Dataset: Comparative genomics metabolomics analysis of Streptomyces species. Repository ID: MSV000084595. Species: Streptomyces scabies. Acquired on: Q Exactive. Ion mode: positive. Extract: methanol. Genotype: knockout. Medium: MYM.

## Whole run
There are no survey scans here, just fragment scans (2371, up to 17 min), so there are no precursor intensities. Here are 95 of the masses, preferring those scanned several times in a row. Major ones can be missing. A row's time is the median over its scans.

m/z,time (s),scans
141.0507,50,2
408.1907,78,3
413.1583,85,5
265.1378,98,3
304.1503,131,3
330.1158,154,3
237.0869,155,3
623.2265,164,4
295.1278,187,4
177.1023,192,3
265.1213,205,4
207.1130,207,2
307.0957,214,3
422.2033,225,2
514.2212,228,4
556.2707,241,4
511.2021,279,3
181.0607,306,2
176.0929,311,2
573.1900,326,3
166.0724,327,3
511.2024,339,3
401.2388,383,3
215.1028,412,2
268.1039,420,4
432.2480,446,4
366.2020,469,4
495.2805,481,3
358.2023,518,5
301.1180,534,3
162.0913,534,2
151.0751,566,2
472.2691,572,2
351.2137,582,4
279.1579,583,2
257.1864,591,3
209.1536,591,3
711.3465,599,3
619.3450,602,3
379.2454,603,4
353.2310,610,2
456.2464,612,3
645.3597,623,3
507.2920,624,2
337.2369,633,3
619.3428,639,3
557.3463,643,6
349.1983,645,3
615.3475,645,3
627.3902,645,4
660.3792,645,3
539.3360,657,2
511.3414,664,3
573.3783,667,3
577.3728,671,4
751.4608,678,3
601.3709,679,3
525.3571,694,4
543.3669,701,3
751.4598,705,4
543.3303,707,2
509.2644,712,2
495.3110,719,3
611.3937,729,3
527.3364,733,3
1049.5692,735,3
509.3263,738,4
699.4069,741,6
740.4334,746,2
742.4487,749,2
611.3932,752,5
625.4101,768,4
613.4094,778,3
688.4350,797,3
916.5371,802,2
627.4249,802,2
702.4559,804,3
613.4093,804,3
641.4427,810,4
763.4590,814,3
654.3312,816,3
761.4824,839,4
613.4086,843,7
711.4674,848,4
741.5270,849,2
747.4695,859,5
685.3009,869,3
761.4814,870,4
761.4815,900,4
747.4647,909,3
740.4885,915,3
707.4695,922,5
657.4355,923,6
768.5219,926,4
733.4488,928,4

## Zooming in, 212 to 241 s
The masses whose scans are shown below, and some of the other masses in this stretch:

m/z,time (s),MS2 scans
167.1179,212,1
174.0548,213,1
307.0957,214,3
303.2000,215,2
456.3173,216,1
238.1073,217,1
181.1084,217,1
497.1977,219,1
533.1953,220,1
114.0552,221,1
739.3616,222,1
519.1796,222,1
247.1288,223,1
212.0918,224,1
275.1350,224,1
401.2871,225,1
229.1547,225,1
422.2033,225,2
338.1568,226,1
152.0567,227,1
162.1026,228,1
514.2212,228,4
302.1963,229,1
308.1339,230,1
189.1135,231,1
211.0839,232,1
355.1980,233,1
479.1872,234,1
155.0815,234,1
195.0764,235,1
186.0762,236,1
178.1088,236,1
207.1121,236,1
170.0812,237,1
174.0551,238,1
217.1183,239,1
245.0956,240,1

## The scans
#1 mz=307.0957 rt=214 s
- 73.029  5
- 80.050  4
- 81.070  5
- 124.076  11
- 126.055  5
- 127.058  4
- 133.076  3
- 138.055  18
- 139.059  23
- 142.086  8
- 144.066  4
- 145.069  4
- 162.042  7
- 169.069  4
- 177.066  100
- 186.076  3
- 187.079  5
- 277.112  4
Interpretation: Likely formula C11H18N2O6S ([M+H]+, ion C11H19N2O6S+). Confidence 0.81. Class: Carboxylic acids and derivatives. A better scan would help confirm this.
Fragment ions: 187.079: C9H15O2S+ | 177.066: C9H9N2O2+ | 169.069: C9H13OS+ | 144.066: C6H10NO3+ | 142.086: C7H12NO2+ | 139.059: C8H11S+ | 138.055: C7H8NO2+ | 126.055: C6H8NO2+ | 124.076: C7H10NO+ | 81.070: C6H9+ | 73.029: C3H5O2+

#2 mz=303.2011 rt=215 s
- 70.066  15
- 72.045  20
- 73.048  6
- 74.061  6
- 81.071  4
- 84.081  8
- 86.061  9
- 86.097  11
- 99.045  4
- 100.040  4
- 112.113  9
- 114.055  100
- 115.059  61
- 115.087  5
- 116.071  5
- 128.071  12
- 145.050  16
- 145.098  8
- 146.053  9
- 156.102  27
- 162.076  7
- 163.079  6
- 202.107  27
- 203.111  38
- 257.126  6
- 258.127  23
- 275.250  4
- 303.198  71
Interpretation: Fragments with one fitting formula: 162.076 C6H12NO4+, 156.102 C8H14NO2+, 128.071 C6H10NO2+, 114.055 C5H8NO2+, 86.097 C5H12N+, 86.061 C4H8NO+, 84.081 C5H10N+, 72.045 C3H6NO+. No confident formula. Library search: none.

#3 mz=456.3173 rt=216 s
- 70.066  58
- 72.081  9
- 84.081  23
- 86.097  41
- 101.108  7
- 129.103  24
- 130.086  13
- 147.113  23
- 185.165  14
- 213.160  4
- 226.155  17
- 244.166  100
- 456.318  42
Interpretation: Ion formula C22H42N5O5+; adduct and structure open. Confidence 1.00.
Fragment ions: 456.318: C22H42N5O5+ precursor | 244.166: C11H22N3O3+ | 226.155: C11H20N3O2+ | 185.165: C10H21N2O+ | 147.113: C6H15N2O2+ | 130.086: C6H12NO2+ | 129.103: C6H13N2O+ | 101.108: C5H13N2+ | 86.097: C5H12N+ | 84.081: C5H10N+ | 72.081: C4H10N+ | 70.066: C4H8N+

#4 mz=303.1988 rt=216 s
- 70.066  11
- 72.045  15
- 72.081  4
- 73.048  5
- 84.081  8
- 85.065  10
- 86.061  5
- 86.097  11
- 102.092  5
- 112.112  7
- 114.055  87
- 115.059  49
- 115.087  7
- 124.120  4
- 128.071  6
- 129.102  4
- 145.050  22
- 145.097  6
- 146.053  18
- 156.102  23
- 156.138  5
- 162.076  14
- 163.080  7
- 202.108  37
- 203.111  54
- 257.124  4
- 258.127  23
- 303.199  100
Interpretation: Fragments with one fitting formula: 102.092 C5H12NO+, 86.097 C5H12N+, 86.061 C4H8NO+, 85.065 C5H9O+, 84.081 C5H10N+, 72.045 C3H6NO+, 70.066 C4H8N+. No confident formula. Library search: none.

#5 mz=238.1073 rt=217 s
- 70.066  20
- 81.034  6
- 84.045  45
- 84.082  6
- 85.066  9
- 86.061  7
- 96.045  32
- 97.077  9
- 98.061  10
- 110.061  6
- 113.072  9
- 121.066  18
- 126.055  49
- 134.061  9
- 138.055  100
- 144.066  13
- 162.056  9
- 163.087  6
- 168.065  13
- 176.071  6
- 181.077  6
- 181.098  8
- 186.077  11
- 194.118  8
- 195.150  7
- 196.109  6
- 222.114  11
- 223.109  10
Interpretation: Ion formula C12H16NO4+; adduct and structure open. Confidence 0.94.
Possible structures (probability): C#CCCOC1OC(CO)C(O)C(O)C1NC(C)=O as [M+H-2H2O]+, p=0.40 | C#CCCCC(=O)NC1C(O)OC(CO)C(O)C1O as [M+H-2H2O]+, p=0.10 | CC1=CC(=O)C2(OC2C(=O)CC(C)C)C(=O)N1 as [M+H]+, p=0.03 | not listed, p=0.47
Fragment ions: 194.118: C11H16NO2+ loss of CO2 | 186.077: C8H12NO4+ loss of C4H4 | 176.071: C10H10NO2+ loss of C2H6O2 | 168.065: C8H10NO3+ loss of C4H6O | 162.056: C9H8NO2+ loss of C3H8O2 | 144.066: C6H10NO3+ loss of C6H6O | 138.055: C7H8NO2+ | 134.061: C8H8NO+ | 126.055: C6H8NO2+ | 121.066: C8H9O+ | 110.061: C6H8NO+ | 98.061: C5H8NO+ | 96.045: C5H6NO+ | 86.061: C4H8NO+ | 85.066: C5H9O+ | 84.082: C5H10N+ | 84.045: C4H6NO+ | 81.034: C5H5O+ | 70.066: C4H8N+

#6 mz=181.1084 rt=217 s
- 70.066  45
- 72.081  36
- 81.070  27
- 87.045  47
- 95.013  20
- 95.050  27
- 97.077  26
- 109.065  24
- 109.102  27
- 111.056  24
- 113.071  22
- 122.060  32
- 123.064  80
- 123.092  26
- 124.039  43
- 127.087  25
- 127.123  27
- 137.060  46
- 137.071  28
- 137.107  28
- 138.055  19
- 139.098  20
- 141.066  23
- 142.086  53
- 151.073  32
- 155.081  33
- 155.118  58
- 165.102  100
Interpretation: Ion formula C8H13N4O+; adduct and structure open. A better scan would help confirm this.

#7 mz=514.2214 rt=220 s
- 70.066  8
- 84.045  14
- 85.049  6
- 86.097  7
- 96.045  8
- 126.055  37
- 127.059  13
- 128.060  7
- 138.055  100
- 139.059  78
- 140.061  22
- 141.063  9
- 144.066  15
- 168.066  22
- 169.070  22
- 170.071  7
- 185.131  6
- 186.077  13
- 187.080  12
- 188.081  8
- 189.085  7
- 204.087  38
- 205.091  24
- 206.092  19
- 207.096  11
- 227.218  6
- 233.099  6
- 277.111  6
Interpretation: Fragments with one fitting formula: 168.066 C8H10NO3+, 144.066 C6H10NO3+, 138.055 C7H8NO2+, 126.055 C6H8NO2+, 96.045 C5H6NO+, 70.066 C4H8N+. No confident formula. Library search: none.

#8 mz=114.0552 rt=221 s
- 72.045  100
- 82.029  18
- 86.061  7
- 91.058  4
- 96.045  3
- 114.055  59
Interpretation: Ion formula C5H8NO2+; adduct and structure open. Confidence 0.97.
Fragment ions: 114.055: C5H8NO2+ precursor | 86.061: C4H8NO+ loss of CO | 82.029: C4H4NO+ loss of CH4O | 72.045: C3H6NO+ loss of C2H2O

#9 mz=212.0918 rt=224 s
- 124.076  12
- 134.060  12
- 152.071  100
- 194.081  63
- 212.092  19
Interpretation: Likely formula C10H13NO4 ([M+H]+, ion C10H14NO4+). Confidence 0.97.
Possible structures for C10H13NO4 [M+H]+ (probability): CC(=O)OCc1c(CO)cnc(C)c1O, p=0.08 | CC(=O)OCc1cnc(C)c(O)c1CO (in silico), p=0.03 | not listed, p=0.89
Fragment ions: 212.092: C10H14NO4+ precursor | 194.081: C10H12NO3+ loss of H2O | 152.071: C8H10NO2+ loss of C2H4O2 | 134.060: C8H8NO+ loss of C2H6O3 | 124.076: C7H10NO+ loss of C3H4O3

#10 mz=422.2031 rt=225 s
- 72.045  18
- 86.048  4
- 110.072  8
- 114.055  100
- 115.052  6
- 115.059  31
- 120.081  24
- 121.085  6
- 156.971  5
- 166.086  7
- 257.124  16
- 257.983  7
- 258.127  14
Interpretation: Fragments with one fitting formula: 120.081 C8H10N+, 114.055 C5H8NO2+, 110.072 C5H8N3+, 72.045 C3H6NO+. No confident formula. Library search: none.

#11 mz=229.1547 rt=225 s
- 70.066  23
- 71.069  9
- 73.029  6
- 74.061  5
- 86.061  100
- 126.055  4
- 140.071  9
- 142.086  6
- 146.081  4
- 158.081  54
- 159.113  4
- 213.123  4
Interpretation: Ion formula C11H21N2O3+; adduct and structure open. Confidence 0.94.
Fragment ions: 158.081: C7H12NO3+ loss of C4H9N | 142.086: C7H12NO2+ loss of C4H9NO | 140.071: C7H10NO2+ loss of C4H11NO | 86.061: C4H8NO+ | 74.061: C3H8NO+ | 73.029: C3H5O2+ | 70.066: C4H8N+

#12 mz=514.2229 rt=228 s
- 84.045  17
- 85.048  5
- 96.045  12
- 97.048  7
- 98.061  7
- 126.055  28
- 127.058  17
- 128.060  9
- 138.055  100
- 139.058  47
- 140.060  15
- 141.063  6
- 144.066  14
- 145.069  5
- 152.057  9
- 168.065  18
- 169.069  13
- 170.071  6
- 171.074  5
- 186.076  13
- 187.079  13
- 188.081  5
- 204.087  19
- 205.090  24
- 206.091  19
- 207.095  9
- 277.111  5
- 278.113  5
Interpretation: Fragments with one fitting formula: 168.065 C8H10NO3+, 144.066 C6H10NO3+, 138.055 C7H8NO2+, 126.055 C6H8NO2+, 98.061 C5H8NO+, 96.045 C5H6NO+, 84.045 C4H6NO+. No confident formula. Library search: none.

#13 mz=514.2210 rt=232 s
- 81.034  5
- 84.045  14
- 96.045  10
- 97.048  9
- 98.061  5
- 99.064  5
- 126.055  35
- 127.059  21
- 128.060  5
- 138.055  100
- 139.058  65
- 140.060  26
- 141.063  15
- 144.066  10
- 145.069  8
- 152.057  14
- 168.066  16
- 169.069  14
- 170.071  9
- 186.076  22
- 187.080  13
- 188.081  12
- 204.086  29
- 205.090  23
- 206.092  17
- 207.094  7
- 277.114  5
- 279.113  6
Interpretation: Fragments with one fitting formula: 170.071 C10H8N3+, 168.066 C8H10NO3+, 144.066 C6H10NO3+, 138.055 C7H8NO2+, 126.055 C6H8NO2+, 98.061 C5H8NO+, 96.045 C5H6NO+, 84.045 C4H6NO+. No confident formula. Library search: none.

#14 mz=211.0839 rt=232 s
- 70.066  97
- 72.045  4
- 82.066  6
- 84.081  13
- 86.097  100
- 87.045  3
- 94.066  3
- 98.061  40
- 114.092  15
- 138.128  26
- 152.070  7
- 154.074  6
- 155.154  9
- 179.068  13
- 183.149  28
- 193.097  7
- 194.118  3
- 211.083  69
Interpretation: Mass differences fit C2H8NO4P to 70.066. Fragments with one fitting formula: 152.070 C8H10NO2+, 114.092 C6H12NO+, 98.061 C5H8NO+, 86.097 C5H12N+, 84.081 C5H10N+, 82.066 C5H8N+, 70.066 C4H8N+. No confident formula. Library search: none.

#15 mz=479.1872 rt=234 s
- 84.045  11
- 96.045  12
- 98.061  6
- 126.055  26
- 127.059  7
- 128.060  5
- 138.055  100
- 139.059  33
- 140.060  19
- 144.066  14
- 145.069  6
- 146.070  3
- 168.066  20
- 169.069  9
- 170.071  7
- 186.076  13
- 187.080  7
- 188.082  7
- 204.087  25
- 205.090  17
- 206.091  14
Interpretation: [M+H-H2O]+ of C19H32N2O13; probably (NAG)(NAM)-None, CC(=O)NC1C(OC2C(CO)OC(O)C(NC(C)=O)C2OC(C)C(=O)O)OC(CO)C(O)C1O or a near isomer. Confidence 0.78.
Possible structures (probability): (NAG)(NAM)-None, CC(=O)NC1C(OC2C(CO)OC(O)C(NC(C)=O)C2OC(C)C(=O)O)OC(CO)C(O)C1O as [M+H-H2O]+, p=0.12 | (NAG)(anNAM)-None, CC(=O)NC1C(OC2C3COC(O3)C(NC(C)=O)C2OC(C)C(=O)O)OC(CO)C(O)C1O as [M+H]+, p=0.04 | not listed, p=0.84
Fragment ions: 204.087: C8H14NO5+ | 186.076: C8H12NO4+ | 168.066: C8H10NO3+ | 144.066: C6H10NO3+ | 138.055: C7H8NO2+ | 126.055: C6H8NO2+ | 98.061: C5H8NO+ | 96.045: C5H6NO+ | 84.045: C4H6NO+

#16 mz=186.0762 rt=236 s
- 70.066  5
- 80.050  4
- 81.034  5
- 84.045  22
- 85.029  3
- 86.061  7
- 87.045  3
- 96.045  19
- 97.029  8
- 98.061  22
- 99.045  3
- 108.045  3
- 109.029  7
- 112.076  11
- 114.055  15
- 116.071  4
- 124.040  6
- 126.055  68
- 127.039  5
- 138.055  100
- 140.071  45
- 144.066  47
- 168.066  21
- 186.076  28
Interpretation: Ion formula C8H12NO4+; adduct and structure open. Confidence 1.00.
Fragment ions: 186.076: C8H12NO4+ precursor | 168.066: C8H10NO3+ loss of H2O | 144.066: C6H10NO3+ loss of C2H2O | 140.071: C7H10NO2+ loss of CH2O2 | 138.055: C7H8NO2+ loss of CH4O2 | 127.039: C6H7O3+ loss of C2H5NO | 126.055: C6H8NO2+ loss of C2H4O2 | 124.040: C6H6NO2+ loss of C2H6O2 | 114.055: C5H8NO2+ loss of C3H4O2 | 112.076: C6H10NO+ loss of C2H2O3 | 109.029: C6H5O2+ loss of C2H7NO2 | 98.061: C5H8NO+ loss of C3H4O3 | 97.029: C5H5O2+ loss of C3H7NO2 | 96.045: C5H6NO+ loss of C3H6O3 | 86.061: C4H8NO+ | 84.045: C4H6NO+ | 81.034: C5H5O+ | 70.066: C4H8N+

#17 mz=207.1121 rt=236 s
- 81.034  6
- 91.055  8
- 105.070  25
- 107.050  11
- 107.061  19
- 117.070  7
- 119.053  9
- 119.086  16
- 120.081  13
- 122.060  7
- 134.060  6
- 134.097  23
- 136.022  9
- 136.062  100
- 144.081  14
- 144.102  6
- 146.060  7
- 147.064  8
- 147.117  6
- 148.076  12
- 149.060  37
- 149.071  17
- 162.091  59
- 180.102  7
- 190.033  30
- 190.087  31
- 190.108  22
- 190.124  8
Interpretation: Mass differences fit NH3 to 190.087, CH3NO to 162.091. Fragments with one fitting formula: 144.102 C7H14NO2+, 144.081 C10H10N+, 136.062 C5H6N5+, 134.097 C9H12N+, 122.060 C7H8NO+, 120.081 C8H10N+, 119.086 C9H11+, 117.070 C9H9+, 107.061 C6H7N2+, 107.050 C7H7O+, 105.070 C8H9+, 91.055 C7H7+. No confident formula. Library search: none.

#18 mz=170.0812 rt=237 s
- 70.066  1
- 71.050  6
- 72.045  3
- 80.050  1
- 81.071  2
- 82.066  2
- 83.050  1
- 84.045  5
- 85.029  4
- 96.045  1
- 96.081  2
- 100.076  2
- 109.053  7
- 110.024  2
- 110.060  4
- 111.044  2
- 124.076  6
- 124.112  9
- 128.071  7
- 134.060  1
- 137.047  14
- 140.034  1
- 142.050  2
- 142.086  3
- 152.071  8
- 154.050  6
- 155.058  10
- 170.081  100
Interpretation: Ion formula C8H12NO3+; adduct and structure open. Confidence 1.00.
Fragment ions: 170.081: C8H12NO3+ precursor | 155.058: C7H9NO3+• | 154.050: C7H8NO3+ loss of CH4 | 152.071: C8H10NO2+ loss of H2O | 142.086: C7H12NO2+ loss of CO | 142.050: C6H8NO3+ loss of C2H4 | 140.034: C6H6NO3+ loss of C2H6 | 137.047: C7H7NO2+• | 134.060: C8H8NO+ loss of 2 H2O | 128.071: C6H10NO2+ loss of C2H2O | 124.076: C7H10NO+ loss of CH2O2 | 111.044: C6H7O2+ loss of C2H5NO | 110.060: C6H8NO+ loss of C2H4O2 | 110.024: C5H4NO2+ loss of C3H8O | 109.053: C6H7NO+• | 100.076: C5H10NO+ loss of C3H2O2 | 96.081: C6H10N+ loss of C2H2O3 | 96.045: C5H6NO+ loss of C3H6O2 | 85.029: C4H5O2+ loss of C4H7NO | 84.045: C4H6NO+ loss of C4H6O2 | 83.050: C5H7O+ loss of C3H5NO2 | 82.066: C5H8N+ loss of C3H4O3 | 81.071: C6H9+ loss of C2H3NO3 | 80.050: C5H6N+ loss of C3H6O3 | 72.045: C3H6NO+ loss of C5H6O2 | 71.050: C4H7O+ loss of C4H5NO2 | 70.066: C4H8N+

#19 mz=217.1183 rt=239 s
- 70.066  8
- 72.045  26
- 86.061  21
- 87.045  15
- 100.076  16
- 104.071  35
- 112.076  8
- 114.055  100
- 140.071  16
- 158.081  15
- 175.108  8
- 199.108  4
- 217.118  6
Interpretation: Likely formula C9H16N2O4 ([M+H]+, ion C9H17N2O4+). Confidence 0.98.
Possible structures for C9H16N2O4 [M+H]+ (probability): 4-(3-acetamidopropanoylamino)butanoic acid, CC(=O)NCCC(=O)NCCCC(=O)O (in silico), p=0.16 | 4-(2-acetamidopropanoylamino)butanoic acid, CC(=O)NC(C)C(=O)NCCCC(=O)O, p=0.05 | not listed, p=0.79
Fragment ions: 217.118: C9H17N2O4+ precursor | 199.108: C9H15N2O3+ loss of H2O | 175.108: C7H15N2O3+ loss of C2H2O | 158.081: C7H12NO3+ loss of C2H5NO | 140.071: C7H10NO2+ loss of C2H7NO2 | 114.055: C5H8NO2+ | 112.076: C6H10NO+ | 104.071: C4H10NO2+ | 100.076: C5H10NO+ | 87.045: C4H7O2+ | 86.061: C4H8NO+ | 72.045: C3H6NO+ | 70.066: C4H8N+

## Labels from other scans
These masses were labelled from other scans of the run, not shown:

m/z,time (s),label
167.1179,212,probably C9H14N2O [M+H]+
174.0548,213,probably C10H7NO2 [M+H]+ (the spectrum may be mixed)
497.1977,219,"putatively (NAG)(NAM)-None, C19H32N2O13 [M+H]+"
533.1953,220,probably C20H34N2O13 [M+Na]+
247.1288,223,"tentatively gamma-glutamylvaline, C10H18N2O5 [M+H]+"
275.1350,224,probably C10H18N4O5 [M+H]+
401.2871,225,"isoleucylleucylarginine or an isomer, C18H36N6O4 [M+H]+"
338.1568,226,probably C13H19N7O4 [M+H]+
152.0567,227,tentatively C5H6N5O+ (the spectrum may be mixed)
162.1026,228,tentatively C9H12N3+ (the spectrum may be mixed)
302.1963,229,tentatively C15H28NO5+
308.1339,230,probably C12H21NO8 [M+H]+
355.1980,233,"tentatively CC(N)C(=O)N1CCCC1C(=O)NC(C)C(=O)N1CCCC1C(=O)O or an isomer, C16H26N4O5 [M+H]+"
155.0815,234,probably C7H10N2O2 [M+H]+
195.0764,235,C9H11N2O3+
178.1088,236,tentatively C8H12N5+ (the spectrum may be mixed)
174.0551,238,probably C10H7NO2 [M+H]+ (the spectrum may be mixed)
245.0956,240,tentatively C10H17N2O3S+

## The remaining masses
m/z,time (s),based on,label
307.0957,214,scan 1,probably C11H18N2O6S [M+H]+
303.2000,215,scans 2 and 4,not assigned
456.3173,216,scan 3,C22H42N5O5+
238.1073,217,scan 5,C12H16NO4+
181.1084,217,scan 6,probably C8H13N4O+
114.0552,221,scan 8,C5H8NO2+
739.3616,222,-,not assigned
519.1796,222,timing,probably [M+Na]+ of the molecule that gives 497.1977 (putatively (NAG)(NAM)-None)
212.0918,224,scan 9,probably C10H13NO4 [M+H]+
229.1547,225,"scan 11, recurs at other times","C11H21N2O3+ (perhaps background, or a peak's tail)"
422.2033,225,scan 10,not assigned
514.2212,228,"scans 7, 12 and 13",not assigned
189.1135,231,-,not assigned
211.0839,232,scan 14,not assigned
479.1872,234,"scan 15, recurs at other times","likely (NAG)(NAM)-None or an isomer, C19H32N2O13 [M+H-H2O]+ (perhaps background, or a peak's tail)"
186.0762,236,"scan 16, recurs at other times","C8H12NO4+ (perhaps background, or a peak's tail)"
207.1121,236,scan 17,not assigned
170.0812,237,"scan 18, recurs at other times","C8H12NO3+ (perhaps background, or a peak's tail)"
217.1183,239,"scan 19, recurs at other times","probably C9H16N2O4 [M+H]+ (perhaps background, or a peak's tail)"

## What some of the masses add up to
- At 219 s, 2 masses probably come from one molecule, putatively (NAG)(NAM)-None (C19H32N2O13): 497.1977 [M+H]+ and 519.1796 [M+Na]+.